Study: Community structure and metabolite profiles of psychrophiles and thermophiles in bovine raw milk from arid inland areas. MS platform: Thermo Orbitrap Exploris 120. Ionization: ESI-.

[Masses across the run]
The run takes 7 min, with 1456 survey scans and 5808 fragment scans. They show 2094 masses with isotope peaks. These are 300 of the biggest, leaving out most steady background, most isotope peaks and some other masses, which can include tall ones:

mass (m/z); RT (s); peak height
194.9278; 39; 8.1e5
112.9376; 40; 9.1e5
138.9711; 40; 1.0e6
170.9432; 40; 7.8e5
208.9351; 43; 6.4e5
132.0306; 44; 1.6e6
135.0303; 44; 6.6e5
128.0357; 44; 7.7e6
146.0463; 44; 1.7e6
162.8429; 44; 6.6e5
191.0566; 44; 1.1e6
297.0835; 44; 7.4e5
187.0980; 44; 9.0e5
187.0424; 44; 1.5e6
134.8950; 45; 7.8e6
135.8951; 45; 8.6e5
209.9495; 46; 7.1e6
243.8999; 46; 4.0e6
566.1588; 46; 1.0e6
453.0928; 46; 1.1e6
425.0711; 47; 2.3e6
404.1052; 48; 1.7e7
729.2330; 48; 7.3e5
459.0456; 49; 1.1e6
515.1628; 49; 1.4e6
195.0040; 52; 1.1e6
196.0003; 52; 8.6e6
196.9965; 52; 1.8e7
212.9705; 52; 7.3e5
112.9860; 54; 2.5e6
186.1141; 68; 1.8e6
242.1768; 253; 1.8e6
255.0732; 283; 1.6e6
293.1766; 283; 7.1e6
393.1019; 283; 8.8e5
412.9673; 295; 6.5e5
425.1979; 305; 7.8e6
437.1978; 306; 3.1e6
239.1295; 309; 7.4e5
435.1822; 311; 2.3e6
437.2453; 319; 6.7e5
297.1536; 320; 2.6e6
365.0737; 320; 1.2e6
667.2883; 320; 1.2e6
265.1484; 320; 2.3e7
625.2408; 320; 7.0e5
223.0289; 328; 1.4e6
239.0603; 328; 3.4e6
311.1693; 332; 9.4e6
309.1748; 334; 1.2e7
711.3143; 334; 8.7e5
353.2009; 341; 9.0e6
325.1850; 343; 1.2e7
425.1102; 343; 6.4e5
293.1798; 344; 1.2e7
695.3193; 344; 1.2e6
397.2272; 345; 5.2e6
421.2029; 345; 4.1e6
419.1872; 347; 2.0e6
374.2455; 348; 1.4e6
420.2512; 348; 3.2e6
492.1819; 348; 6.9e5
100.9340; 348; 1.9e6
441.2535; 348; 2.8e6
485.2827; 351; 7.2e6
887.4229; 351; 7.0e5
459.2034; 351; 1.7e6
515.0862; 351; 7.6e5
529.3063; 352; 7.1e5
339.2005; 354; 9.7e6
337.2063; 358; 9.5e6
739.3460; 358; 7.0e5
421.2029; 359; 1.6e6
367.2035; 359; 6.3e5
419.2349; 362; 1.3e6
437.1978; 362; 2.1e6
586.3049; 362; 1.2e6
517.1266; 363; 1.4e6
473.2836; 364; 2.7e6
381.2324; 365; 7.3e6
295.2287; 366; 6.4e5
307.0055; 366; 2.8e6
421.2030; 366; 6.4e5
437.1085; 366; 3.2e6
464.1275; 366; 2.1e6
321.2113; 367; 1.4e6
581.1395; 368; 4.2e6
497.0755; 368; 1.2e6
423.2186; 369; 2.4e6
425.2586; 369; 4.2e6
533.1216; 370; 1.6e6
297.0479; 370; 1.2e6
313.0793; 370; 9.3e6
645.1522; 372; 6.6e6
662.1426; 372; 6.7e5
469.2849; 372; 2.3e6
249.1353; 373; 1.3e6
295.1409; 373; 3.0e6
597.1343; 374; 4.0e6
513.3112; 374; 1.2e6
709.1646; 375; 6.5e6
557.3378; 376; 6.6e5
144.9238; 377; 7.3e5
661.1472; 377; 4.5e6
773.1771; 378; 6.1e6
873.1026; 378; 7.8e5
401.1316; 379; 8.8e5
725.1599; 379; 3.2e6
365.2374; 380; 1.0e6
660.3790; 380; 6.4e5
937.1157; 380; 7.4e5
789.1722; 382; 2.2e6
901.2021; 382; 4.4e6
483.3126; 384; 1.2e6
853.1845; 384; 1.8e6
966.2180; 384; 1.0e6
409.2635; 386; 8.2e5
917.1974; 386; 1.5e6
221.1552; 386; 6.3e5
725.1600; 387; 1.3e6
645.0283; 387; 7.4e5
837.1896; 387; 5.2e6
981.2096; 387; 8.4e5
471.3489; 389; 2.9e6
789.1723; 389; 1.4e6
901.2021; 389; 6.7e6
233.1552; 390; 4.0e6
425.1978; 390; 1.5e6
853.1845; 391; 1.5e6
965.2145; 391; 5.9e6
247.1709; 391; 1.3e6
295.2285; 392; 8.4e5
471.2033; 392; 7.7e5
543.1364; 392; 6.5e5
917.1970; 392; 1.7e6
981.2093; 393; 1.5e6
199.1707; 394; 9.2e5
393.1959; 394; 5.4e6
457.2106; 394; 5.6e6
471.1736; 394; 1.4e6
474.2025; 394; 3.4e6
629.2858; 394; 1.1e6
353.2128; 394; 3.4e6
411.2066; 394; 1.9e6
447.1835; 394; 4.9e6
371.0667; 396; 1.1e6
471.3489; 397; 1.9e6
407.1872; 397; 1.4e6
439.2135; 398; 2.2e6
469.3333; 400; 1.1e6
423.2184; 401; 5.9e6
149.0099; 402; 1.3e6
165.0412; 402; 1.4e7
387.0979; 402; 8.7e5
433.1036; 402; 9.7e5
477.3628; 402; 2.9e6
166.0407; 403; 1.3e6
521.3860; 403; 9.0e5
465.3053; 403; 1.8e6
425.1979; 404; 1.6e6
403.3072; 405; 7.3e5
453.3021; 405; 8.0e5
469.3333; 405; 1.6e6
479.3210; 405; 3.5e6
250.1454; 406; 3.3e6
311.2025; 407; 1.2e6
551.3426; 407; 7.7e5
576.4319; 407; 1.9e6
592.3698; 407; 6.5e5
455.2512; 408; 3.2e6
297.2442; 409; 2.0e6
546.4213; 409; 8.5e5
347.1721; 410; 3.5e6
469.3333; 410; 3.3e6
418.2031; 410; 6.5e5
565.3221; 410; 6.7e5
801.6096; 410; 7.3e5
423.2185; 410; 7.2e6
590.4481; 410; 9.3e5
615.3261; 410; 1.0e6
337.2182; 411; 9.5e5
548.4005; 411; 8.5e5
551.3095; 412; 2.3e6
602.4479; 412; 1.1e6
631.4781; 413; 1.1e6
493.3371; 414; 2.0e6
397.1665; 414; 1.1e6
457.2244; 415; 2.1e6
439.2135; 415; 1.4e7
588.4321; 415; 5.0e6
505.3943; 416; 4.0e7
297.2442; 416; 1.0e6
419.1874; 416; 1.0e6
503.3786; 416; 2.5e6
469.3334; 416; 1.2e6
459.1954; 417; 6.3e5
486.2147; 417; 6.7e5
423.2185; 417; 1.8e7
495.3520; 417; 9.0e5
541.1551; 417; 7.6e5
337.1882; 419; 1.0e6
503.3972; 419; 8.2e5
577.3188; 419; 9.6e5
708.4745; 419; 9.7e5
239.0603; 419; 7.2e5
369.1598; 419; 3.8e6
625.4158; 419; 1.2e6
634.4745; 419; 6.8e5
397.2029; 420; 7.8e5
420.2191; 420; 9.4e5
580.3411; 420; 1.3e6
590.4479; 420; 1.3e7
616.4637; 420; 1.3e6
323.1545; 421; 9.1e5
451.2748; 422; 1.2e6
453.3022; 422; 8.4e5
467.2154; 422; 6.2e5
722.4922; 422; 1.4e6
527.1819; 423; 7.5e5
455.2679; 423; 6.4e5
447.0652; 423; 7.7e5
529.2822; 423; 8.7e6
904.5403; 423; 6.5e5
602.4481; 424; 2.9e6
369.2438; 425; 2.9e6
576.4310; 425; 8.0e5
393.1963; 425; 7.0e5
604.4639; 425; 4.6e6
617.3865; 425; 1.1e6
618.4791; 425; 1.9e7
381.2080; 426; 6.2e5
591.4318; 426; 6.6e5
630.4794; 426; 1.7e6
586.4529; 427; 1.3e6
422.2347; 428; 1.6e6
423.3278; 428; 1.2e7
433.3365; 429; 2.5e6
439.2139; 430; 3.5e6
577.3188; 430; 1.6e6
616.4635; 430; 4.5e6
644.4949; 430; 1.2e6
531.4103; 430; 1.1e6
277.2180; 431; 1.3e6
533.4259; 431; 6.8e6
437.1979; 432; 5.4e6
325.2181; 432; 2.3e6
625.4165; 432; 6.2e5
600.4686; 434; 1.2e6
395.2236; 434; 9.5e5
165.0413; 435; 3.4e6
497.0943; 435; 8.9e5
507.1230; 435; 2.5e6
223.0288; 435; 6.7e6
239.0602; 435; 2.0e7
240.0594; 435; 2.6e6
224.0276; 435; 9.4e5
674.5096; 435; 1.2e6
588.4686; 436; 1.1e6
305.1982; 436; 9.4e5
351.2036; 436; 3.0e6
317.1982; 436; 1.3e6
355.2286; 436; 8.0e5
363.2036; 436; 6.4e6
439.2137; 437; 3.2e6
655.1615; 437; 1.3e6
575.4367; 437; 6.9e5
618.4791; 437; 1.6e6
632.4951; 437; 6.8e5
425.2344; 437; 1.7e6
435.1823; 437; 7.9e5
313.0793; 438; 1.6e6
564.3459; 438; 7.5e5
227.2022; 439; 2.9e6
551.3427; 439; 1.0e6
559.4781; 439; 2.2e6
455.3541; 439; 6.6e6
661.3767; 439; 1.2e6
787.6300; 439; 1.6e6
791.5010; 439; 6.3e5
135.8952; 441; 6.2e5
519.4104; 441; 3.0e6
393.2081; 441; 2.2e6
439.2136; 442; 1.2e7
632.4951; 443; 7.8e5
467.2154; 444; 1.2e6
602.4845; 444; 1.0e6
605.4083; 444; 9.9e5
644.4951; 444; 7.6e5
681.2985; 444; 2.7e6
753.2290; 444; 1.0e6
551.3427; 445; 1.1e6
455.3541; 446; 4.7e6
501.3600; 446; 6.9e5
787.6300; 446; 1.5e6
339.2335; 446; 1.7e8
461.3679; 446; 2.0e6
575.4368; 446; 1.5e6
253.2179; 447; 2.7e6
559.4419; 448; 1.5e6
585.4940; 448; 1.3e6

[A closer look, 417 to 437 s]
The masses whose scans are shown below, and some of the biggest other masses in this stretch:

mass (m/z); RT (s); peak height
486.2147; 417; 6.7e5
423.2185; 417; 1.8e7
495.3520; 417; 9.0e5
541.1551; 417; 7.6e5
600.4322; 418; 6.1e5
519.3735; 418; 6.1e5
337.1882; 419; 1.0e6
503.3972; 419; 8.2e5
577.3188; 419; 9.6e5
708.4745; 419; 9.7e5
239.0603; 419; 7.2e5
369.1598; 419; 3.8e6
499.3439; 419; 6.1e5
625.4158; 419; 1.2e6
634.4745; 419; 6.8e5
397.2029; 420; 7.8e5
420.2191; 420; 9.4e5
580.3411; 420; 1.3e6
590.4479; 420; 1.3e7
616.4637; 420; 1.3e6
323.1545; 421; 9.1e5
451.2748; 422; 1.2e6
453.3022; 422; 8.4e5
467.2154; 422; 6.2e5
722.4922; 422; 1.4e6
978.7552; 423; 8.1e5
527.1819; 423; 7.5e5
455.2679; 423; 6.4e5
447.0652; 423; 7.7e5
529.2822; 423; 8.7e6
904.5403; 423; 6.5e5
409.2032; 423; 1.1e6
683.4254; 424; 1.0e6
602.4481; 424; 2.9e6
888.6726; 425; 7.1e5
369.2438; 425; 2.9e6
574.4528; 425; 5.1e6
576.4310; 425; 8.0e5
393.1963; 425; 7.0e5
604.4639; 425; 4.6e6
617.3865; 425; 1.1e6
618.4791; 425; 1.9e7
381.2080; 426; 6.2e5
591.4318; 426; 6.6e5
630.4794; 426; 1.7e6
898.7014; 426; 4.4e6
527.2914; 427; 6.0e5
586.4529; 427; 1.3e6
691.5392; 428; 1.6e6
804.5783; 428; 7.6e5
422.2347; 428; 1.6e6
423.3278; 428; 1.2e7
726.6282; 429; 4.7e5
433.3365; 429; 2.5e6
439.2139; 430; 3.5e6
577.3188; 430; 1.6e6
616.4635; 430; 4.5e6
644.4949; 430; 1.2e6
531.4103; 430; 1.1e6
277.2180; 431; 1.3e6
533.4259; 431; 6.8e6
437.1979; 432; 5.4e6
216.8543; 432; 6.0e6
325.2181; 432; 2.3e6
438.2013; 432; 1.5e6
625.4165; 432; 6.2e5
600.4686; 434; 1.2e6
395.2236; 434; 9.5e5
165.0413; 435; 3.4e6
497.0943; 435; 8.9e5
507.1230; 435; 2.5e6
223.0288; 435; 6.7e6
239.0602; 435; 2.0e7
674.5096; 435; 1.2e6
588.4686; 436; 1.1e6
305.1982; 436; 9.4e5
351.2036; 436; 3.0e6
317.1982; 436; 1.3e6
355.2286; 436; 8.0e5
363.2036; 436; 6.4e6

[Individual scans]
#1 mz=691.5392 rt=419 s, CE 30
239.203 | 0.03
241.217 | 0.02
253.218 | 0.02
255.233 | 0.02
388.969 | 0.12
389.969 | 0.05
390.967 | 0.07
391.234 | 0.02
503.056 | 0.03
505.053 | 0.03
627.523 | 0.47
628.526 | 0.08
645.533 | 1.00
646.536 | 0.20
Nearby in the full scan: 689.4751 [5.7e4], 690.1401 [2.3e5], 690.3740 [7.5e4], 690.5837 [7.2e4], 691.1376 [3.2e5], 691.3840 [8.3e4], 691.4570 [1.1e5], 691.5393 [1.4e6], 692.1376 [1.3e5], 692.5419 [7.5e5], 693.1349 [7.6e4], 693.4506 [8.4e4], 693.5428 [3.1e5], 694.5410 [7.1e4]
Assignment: Likely inorganic or metal-containing ion.

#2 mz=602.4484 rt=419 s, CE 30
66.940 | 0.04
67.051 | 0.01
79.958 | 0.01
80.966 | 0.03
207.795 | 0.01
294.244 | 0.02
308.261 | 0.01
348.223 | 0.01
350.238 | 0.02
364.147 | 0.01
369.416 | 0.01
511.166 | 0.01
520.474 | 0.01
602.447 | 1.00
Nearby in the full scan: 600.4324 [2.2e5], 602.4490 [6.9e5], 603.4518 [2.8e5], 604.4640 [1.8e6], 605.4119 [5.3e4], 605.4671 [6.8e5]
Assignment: C33H64NO6S-; most likely C33H65NO6S as [M-H]-. No structure assigned. Class: Fatty Acyls. This scan alone may not settle the call.
Structure candidates for C33H65NO6S [M-H]-, most likely first: CCCCCCCCC=CCCCCC(O)C(=O)NC(CS(=O)(=O)O)C(O)CCCCCCCCCCCCCC (28%); not listed (72%)

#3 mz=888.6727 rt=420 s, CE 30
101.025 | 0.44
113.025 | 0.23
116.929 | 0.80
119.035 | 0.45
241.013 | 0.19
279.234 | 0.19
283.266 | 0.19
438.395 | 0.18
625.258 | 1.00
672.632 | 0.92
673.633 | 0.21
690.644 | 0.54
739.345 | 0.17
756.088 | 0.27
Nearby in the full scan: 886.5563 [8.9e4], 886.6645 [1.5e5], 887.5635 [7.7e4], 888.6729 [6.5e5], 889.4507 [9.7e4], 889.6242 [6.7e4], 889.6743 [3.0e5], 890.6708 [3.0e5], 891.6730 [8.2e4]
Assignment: Assigned product ions: 690.644 C44H84NO4-, 672.632 C44H82NO3-. Best ion formula, uncertain: C50H95ClNO9-.

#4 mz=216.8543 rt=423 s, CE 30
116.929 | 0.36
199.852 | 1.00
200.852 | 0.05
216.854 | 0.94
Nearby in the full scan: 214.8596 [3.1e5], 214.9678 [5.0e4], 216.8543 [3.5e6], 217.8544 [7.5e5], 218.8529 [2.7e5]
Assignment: Likely inorganic or metal-containing ion.

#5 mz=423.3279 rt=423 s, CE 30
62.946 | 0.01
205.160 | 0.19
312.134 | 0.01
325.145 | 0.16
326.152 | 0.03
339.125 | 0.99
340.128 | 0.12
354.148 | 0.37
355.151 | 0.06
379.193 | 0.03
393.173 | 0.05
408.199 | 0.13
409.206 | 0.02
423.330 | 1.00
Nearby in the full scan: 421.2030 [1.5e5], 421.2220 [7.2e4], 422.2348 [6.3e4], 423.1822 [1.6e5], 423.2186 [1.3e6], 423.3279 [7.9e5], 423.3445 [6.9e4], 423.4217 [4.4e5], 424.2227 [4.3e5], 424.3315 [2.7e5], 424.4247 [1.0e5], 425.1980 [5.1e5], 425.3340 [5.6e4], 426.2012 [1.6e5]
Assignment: Ion formula C29H43O2-; adduct and structure open. This scan alone may not settle the call. The spectrum may be mixed.

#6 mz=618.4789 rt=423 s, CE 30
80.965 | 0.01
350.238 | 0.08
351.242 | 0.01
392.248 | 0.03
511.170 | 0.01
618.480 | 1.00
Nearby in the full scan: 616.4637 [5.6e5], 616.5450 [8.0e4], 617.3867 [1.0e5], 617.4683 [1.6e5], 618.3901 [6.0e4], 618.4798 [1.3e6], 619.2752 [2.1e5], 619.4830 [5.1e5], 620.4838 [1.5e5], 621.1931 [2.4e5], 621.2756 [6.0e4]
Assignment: Assigned product ions: 392.248 C19H38NO5S-, 350.238 C17H36NO4S-. C34H68NO6S-; most likely C34H69NO6S as [M-H]-. No structure assigned. Class: Fatty Acyls.
Structure candidates for C34H69NO6S [M-H]-, most likely first: Sulfobacin A, CC(C)CCCCCCCCCCCC(O)CC(=O)NC(CS(=O)(=O)O)C(O)CCCCCCCCCCCC(C)C (49%); not listed (51%)

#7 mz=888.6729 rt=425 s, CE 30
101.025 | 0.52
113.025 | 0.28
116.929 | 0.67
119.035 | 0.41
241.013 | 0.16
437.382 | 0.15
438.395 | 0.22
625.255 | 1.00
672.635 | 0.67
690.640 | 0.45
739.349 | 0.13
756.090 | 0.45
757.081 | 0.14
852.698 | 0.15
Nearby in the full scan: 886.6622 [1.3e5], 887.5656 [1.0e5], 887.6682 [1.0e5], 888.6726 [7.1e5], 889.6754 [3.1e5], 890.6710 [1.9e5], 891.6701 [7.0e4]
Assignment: Neutral losses: HCl to 852.698. Peaks explained: 690.640 C44H84NO4-, 119.035 C4H7O4-, 113.025 C5H5O3-, 101.025 C4H5O3-. Best ion formula, uncertain: C50H95ClNO9-.

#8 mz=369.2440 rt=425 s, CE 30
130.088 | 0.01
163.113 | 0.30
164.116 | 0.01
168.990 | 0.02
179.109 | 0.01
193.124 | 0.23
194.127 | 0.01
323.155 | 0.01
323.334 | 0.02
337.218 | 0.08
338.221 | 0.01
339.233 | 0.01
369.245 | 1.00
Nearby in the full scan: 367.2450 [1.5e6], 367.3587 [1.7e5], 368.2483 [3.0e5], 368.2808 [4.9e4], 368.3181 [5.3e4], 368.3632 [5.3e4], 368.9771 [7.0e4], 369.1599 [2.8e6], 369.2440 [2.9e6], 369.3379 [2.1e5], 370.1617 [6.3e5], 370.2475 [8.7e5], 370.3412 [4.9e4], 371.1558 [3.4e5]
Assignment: Peaks explained: 337.218 C23H29O2-, 193.124 C12H17O2-, 163.113 C11H15O-. C24H33O3-; most likely C24H34O3 as [M-H]-. No structure assigned. Class: Benzene and substituted derivatives.

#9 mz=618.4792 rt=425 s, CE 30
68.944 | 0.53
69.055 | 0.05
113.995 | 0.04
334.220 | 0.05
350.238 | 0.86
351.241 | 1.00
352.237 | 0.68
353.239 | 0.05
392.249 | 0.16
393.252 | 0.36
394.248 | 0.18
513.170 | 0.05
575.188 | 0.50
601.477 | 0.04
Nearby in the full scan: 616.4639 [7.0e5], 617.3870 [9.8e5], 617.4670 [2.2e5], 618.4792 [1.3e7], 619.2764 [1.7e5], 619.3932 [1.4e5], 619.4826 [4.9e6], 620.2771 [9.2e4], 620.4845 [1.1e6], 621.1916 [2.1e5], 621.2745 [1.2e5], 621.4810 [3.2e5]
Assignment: Fragment formulas: 392.249 C19H38NO5S-, 350.238 C17H36NO4S-. C34H68NO6S-; most likely C34H69NO6S as [M-H]-. No structure assigned. Much of the strong signal is not assigned to this ion.

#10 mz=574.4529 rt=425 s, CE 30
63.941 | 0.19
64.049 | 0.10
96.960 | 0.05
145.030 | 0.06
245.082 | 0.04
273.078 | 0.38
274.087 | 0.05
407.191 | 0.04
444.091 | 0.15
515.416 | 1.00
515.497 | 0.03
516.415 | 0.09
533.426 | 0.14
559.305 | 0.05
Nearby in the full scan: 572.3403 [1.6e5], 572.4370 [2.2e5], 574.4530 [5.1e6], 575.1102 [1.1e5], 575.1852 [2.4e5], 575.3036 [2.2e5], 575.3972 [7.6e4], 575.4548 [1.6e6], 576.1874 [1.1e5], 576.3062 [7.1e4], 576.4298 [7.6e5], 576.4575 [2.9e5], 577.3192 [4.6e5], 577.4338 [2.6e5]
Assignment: Fragment formulas: 533.426 C30H61O5S-, 515.416 C30H59O4S-, 145.030 C9H5O2-. Best ion formula, uncertain: C32H64NO5S-.

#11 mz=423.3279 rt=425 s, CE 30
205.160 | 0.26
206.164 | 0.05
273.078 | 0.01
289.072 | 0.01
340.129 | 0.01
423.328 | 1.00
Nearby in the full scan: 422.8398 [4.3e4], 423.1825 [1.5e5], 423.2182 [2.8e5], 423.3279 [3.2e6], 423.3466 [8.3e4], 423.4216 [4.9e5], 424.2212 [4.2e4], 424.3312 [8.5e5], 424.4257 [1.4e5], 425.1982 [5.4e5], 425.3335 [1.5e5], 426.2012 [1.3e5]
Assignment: C29H43O2-; most likely C29H44O2 as [M-H]-. No structure assigned. Class: Benzene and substituted derivatives. This scan alone may not settle the call.

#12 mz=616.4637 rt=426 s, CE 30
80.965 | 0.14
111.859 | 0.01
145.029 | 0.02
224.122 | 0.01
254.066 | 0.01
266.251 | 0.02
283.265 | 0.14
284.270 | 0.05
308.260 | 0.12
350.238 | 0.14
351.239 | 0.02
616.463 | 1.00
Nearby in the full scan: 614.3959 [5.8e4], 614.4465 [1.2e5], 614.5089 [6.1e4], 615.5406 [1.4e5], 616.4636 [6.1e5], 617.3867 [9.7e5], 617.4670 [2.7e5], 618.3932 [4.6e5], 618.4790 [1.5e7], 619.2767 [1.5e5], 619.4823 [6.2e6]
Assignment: Fragments: 350.238 C17H36NO4S-, 308.260 C19H34NO2-, 283.265 C18H35O2-, 266.251 C17H32NO-, 145.029 C9H5O2-, 80.965 HO3S-. C34H66NO6S-; most likely C34H67NO6S as [M-H]-. No structure assigned. Class: Fatty Acyls.
Structure candidates for C34H67NO6S [M-H]-, most likely first: CC(C)CCCCCCCC=CCCC(O)CC(=O)NC(CS(=O)(=O)O)C(O)CCCCCCCCCCCC(C)C (6%); CCCCCCCCCC=CCCCCC(O)C(=O)NC(CS(=O)(=O)O)C(O)CCCCCCCCCCCCCC (in silico) (4%); not listed (90%)

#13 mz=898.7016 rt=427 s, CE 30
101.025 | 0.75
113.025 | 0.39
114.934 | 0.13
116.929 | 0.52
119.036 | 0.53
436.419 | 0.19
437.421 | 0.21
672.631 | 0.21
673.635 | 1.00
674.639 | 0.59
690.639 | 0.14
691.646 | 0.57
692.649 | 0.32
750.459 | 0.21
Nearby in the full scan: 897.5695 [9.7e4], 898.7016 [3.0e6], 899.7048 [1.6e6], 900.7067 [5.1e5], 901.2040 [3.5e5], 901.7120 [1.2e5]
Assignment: Peaks explained: 673.635 C41H85O6-, 101.025 C4H5O3-. Best ion formula, uncertain: C51H96NO11-.

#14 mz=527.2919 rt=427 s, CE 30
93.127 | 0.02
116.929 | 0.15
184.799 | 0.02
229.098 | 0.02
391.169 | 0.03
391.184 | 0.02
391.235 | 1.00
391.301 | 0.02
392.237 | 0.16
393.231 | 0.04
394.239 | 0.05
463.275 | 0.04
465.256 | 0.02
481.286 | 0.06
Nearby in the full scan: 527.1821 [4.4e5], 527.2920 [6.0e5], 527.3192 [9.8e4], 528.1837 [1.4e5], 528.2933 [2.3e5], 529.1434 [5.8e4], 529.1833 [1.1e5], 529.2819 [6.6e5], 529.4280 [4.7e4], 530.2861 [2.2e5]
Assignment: Tentative formulas, best first: C25H43N4O6S-, score 0.23. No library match.

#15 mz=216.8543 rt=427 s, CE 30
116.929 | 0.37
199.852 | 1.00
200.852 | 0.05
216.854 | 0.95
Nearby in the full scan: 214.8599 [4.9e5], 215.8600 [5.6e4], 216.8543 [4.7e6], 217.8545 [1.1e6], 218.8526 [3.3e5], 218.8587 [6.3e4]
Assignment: Likely inorganic or metal-containing ion.

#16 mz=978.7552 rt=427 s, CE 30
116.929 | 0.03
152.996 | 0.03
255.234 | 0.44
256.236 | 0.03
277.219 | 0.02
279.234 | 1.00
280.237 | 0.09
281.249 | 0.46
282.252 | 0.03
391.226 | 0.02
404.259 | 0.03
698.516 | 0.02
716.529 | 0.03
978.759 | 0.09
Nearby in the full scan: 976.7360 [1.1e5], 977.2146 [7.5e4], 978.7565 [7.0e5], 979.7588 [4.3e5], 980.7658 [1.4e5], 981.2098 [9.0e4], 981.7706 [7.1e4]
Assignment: Fragment formulas: 281.249 C18H33O2-, 279.234 C18H31O2-, 255.234 C16H31O2-. C57H105NO9P-; most likely C57H106NO9P as [M-H]-. No structure assigned. Class: Glycerophospholipids.
Structure candidates for C57H106NO9P [M-H]-, most likely first: CCCCCC=CCC=CCCCCCCCC(=O)OC(COC(=O)CCCCCCCCCCCCCCC)COP(=O)(O)OCCNC(=O)CCCCCCCCCC=CCCCCCC (19%); not listed (81%)

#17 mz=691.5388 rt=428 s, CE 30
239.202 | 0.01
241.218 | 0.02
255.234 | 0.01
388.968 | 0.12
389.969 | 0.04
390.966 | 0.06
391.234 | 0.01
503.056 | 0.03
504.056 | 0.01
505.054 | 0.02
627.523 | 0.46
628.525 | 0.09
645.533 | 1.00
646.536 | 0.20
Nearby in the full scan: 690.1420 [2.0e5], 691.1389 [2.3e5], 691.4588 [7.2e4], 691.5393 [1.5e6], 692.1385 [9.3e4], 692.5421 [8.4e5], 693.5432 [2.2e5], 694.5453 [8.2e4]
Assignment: Likely inorganic or metal-containing ion.

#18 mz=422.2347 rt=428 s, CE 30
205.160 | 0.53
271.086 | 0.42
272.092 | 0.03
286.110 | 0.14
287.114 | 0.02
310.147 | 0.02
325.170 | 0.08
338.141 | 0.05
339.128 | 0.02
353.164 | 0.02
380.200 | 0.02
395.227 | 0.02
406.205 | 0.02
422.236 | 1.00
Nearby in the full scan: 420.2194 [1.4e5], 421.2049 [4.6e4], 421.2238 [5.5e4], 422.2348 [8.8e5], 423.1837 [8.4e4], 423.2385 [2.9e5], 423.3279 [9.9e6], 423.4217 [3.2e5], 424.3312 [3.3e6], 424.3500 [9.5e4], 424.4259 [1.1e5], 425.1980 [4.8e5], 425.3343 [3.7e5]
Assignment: Assigned product ions: 406.205 C25H28NO4-, 338.141 C20H20NO4-, 310.147 C19H20NO3-, 286.110 C16H16NO4-, 205.160 C14H21O-. Best ion formula, uncertain: C26H32NO4-.

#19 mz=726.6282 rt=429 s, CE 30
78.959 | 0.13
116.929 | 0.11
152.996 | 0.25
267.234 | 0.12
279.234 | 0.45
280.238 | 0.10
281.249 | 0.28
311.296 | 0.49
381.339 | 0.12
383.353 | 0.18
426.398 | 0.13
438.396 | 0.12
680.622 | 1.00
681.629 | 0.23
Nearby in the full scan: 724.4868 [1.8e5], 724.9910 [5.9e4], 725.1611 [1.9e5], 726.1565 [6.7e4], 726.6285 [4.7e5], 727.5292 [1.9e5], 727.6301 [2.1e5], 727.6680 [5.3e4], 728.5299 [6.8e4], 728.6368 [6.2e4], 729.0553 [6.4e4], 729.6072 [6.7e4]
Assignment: Ion formula C43H84NO7-; adduct and structure open. Class: Sphingolipids.

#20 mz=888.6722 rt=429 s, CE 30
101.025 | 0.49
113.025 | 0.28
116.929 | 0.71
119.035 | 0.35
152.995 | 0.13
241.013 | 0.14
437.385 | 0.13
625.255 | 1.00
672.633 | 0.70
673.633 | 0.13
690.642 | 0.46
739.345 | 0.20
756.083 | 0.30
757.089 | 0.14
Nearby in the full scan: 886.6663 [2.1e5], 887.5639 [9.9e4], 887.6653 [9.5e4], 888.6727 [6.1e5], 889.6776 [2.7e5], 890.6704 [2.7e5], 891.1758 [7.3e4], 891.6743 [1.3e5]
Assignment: Peaks explained: 672.633 C44H82NO3-, 101.025 C4H5O3-. Best ion formula, uncertain: C50H95ClNO9-.

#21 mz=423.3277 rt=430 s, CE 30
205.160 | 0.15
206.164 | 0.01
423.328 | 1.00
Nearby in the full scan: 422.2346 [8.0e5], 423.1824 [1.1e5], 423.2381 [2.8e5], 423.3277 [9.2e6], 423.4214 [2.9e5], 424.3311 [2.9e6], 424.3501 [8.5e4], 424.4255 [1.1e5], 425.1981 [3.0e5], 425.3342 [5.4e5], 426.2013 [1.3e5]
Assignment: C29H43O2-; most likely C29H44O2 as [M-H]-. No structure assigned. Class: Benzene and substituted derivatives.
Structure candidates for C29H44O2 [M-H]-, most likely first: CC(C)(C)c1cc(Cc2cc(C(C)(C)C)cc(C(C)(C)C)c2O)c(O)c(C(C)(C)C)c1 (21%); Antioxidant 702, CC(C)(C)c1cc(Cc2cc(C(C)(C)C)c(O)c(C(C)(C)C)c2)cc(C(C)(C)C)c1O (8%); CC(C)(C)CC(C)(C)c1ccc(O)c(Cc2cc(C(C)(C)CC(C)(C)C)ccc2O)c1 (8%); CC(C)(C)c1cc(O)c(Cc2c(O)cc(C(C)(C)C)cc2C(C)(C)C)c(C(C)(C)C)c1 (4%); not listed (59%)

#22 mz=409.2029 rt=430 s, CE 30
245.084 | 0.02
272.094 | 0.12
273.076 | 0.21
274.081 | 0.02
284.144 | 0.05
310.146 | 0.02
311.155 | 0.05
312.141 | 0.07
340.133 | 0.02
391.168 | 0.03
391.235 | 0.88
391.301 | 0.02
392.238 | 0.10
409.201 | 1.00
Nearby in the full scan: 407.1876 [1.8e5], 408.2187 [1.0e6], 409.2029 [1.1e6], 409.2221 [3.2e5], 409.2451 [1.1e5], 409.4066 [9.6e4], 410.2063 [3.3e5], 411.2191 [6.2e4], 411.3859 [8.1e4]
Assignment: Ion formula C25H29O5-; adduct and structure open. This scan alone may not settle the call.

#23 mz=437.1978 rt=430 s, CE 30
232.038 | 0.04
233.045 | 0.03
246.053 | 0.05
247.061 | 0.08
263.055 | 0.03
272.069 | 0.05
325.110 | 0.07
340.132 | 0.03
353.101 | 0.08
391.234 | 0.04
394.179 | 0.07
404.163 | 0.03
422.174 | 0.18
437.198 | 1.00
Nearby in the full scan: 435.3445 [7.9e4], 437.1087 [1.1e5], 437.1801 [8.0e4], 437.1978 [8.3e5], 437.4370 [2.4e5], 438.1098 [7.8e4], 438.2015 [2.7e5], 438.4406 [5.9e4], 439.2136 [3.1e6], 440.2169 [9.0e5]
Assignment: Best ion formula, uncertain: C26H29O6-.

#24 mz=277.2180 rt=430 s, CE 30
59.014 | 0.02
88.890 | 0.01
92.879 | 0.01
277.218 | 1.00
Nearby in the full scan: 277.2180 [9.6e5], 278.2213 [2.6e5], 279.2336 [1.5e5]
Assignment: Ion formula C18H29O2-; adduct and structure open. Possibly formed in the source.

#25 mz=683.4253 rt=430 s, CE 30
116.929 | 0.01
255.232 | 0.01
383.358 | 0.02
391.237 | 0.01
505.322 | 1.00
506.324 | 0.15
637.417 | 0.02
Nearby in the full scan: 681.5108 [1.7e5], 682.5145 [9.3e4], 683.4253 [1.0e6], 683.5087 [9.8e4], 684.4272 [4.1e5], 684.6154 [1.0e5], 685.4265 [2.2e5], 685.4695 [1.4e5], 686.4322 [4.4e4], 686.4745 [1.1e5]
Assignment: Tentative formulas, best first: C34H59N4O10-, score 0.15. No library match.

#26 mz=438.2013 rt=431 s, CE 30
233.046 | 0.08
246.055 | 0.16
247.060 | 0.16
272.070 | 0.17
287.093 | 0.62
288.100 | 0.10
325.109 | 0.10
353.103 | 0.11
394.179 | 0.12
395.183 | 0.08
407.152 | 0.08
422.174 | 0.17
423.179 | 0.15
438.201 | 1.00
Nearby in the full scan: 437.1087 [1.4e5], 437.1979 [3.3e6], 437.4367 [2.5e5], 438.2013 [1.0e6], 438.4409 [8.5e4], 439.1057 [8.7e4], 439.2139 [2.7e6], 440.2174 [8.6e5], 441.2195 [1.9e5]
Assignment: Best ion formula, uncertain: C26H29O6-. What was isolated is the M+1 isotope of that ion.

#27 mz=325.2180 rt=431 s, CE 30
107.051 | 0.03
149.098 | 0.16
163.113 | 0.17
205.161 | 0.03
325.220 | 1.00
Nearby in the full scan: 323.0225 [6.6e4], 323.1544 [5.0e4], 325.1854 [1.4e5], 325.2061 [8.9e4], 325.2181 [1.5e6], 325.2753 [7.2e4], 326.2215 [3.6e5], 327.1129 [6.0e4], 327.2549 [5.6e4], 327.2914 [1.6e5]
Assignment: Assigned ions: 205.161 C14H21O-, 163.113 C11H15O-, 149.098 C10H13O-. C22H29O2-; most likely C22H30O2 as [M-H]-. No structure assigned. Class: Benzene and substituted derivatives.
Structure candidates for C22H30O2 [M-H]-, most likely first: Cc1cc(Cc2cc(C)cc(C(C)(C)C)c2O)c(O)c(C(C)C)c1 (15%); 2,4-ditert-butyl-6-[(2-hydroxy-5-methylphenyl)methyl]phenol, Cc1ccc(O)c(Cc2cc(C(C)(C)C)cc(C(C)(C)C)c2O)c1 (6%); 2,6-ditert-butyl-4-[(2-hydroxy-5-methylphenyl)methyl]phenol, Cc1ccc(O)c(Cc2cc(C(C)(C)C)c(O)c(C(C)(C)C)c2)c1 (3%); not listed (76%)

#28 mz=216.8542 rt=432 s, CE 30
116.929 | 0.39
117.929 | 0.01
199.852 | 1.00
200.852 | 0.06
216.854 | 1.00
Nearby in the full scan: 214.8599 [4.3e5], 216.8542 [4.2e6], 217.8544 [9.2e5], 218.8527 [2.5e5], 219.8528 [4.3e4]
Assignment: Likely inorganic or metal-containing ion.

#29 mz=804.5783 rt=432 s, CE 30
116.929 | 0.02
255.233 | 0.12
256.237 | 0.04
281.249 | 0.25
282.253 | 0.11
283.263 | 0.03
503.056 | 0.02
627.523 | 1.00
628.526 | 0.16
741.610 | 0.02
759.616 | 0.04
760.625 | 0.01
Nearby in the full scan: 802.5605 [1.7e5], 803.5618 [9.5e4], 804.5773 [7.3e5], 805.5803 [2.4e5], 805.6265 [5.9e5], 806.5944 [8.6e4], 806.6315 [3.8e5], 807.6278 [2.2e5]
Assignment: Fragments: 627.523 C37H71O7-, 281.249 C18H33O2-, 255.233 C16H31O2-. Best ion formula, uncertain: C43H83NO10P-.

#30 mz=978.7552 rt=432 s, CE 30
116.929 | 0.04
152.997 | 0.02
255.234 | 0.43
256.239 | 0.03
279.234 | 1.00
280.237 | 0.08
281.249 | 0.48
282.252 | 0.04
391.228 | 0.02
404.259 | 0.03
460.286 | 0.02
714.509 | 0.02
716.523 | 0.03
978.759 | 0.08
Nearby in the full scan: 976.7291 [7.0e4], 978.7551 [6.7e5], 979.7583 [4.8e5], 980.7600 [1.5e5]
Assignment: Fragment formulas: 281.249 C18H33O2-, 279.234 C18H31O2-, 255.234 C16H31O2-. C57H105NO9P-; most likely C57H106NO9P as [M-H]-. No structure assigned. Class: Glycerophospholipids.
Structure candidates for C57H106NO9P [M-H]-, most likely first: CCCCCC=CCC=CCCCCCCCC(=O)OC(COC(=O)CCCCCCCCCCCCCCC)COP(=O)(O)OCCNC(=O)CCCCCCCCCC=CCCCCCC (19%); not listed (81%)

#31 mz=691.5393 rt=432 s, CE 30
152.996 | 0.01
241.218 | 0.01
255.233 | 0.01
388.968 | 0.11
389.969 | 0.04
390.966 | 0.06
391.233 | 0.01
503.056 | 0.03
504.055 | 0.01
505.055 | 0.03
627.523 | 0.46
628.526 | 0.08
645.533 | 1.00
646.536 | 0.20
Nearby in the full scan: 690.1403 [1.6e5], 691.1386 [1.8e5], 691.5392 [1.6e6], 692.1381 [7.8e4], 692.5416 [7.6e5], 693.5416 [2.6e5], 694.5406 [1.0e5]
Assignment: Likely inorganic or metal-containing ion.

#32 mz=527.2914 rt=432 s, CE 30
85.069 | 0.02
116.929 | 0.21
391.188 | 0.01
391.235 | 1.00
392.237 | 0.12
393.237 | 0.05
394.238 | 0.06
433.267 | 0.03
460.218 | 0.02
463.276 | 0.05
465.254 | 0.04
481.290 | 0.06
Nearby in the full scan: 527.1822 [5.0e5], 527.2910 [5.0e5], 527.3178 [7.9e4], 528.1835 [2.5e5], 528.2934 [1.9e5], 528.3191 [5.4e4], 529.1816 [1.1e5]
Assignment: Tentative formulas, best first: C25H43N4O6S-, score 0.11. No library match. The spectrum may be mixed.

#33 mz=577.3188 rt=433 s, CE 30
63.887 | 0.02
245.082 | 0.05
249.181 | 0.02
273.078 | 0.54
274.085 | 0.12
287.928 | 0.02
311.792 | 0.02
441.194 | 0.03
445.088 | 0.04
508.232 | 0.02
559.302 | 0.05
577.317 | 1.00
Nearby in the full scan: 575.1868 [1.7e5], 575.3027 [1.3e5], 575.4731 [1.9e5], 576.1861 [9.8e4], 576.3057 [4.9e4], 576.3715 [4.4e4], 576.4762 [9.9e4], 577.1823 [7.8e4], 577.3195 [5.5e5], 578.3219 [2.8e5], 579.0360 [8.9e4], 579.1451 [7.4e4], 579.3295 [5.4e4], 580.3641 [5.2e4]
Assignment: Tentative formulas, best first: C35H45O7-, score 0.84. The first would be C35H46O7 as [M-H]-. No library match.

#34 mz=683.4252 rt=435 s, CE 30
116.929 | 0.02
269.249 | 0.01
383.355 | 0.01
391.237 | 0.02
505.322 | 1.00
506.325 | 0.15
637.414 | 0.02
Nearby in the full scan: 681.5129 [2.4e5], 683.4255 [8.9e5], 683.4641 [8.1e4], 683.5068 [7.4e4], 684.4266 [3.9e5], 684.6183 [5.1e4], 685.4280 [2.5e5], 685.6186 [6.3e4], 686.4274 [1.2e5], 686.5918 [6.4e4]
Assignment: Tentative formulas, best first: C34H59N4O10-, score 0.12. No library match.

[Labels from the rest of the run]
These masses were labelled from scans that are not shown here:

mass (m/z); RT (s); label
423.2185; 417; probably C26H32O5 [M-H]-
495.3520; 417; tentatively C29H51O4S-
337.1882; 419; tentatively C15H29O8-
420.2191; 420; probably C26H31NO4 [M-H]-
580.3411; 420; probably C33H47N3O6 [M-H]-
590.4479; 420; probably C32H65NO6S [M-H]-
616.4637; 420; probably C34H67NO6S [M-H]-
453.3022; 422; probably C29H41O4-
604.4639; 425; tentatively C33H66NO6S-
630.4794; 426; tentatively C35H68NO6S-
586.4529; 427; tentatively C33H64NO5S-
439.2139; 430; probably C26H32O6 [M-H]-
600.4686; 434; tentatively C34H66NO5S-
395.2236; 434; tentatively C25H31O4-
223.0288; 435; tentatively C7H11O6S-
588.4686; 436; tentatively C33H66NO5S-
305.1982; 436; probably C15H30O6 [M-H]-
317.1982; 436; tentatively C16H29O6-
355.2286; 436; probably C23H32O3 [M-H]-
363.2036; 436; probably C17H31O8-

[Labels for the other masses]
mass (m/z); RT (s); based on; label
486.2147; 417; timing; probably [M+NO3]- of the molecule that gives 423.2185 (C26H32O5)
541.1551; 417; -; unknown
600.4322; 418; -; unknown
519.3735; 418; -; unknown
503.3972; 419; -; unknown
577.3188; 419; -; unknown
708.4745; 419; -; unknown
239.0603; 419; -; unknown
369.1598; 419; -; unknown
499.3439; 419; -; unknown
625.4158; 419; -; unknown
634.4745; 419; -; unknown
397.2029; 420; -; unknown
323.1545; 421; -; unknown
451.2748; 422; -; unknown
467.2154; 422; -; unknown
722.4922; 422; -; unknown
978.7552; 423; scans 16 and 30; probably C57H106NO9P [M-H]-
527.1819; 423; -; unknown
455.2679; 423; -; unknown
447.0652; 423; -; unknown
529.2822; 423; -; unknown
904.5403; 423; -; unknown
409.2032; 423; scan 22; probably C25H29O5-
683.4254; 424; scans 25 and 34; unknown
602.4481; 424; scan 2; probably C33H65NO6S [M-H]-
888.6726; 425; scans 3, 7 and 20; tentatively C50H95ClNO9-
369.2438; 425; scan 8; probably C24H34O3 [M-H]-
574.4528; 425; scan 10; tentatively C32H64NO5S-
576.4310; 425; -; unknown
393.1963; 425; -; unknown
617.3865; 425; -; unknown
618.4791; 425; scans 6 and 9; probably C34H69NO6S [M-H]-
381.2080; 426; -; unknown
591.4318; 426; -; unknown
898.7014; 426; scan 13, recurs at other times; tentatively C51H96NO11- (perhaps background, or a peak's tail)
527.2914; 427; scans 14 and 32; unknown
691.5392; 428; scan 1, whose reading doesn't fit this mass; unknown
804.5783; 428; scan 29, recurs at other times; tentatively C43H83NO10P- (perhaps background, or a peak's tail)
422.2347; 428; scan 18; tentatively C26H32NO4-
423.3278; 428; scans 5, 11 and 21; probably C29H44O2 [M-H]-
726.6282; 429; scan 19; C43H84NO7-
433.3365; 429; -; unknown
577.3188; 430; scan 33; unknown
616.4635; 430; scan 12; probably C34H67NO6S [M-H]-
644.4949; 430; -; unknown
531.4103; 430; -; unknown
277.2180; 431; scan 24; C18H29O2-
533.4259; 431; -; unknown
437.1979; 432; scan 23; tentatively C26H29O6-
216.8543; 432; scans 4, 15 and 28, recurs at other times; probably an inorganic or metal-containing ion (perhaps background, or a peak's tail)
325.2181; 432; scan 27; probably C22H30O2 [M-H]-
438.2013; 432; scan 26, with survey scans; probably an isotope peak of 437.1979
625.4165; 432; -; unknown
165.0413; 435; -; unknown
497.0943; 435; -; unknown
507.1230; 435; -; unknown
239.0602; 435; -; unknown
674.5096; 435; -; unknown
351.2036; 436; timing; probably [M+HCOO]- of the molecule that gives 305.1982 (C15H30O6)

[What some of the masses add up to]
- At 417 s, 2 masses probably come from one molecule, C26H32O5: 423.2185 [M-H]- and 486.2147 [M+NO3]-.
- At 436 s, 2 masses probably come from one molecule, C15H30O6: 305.1982 [M-H]- and 351.2036 [M+HCOO]-.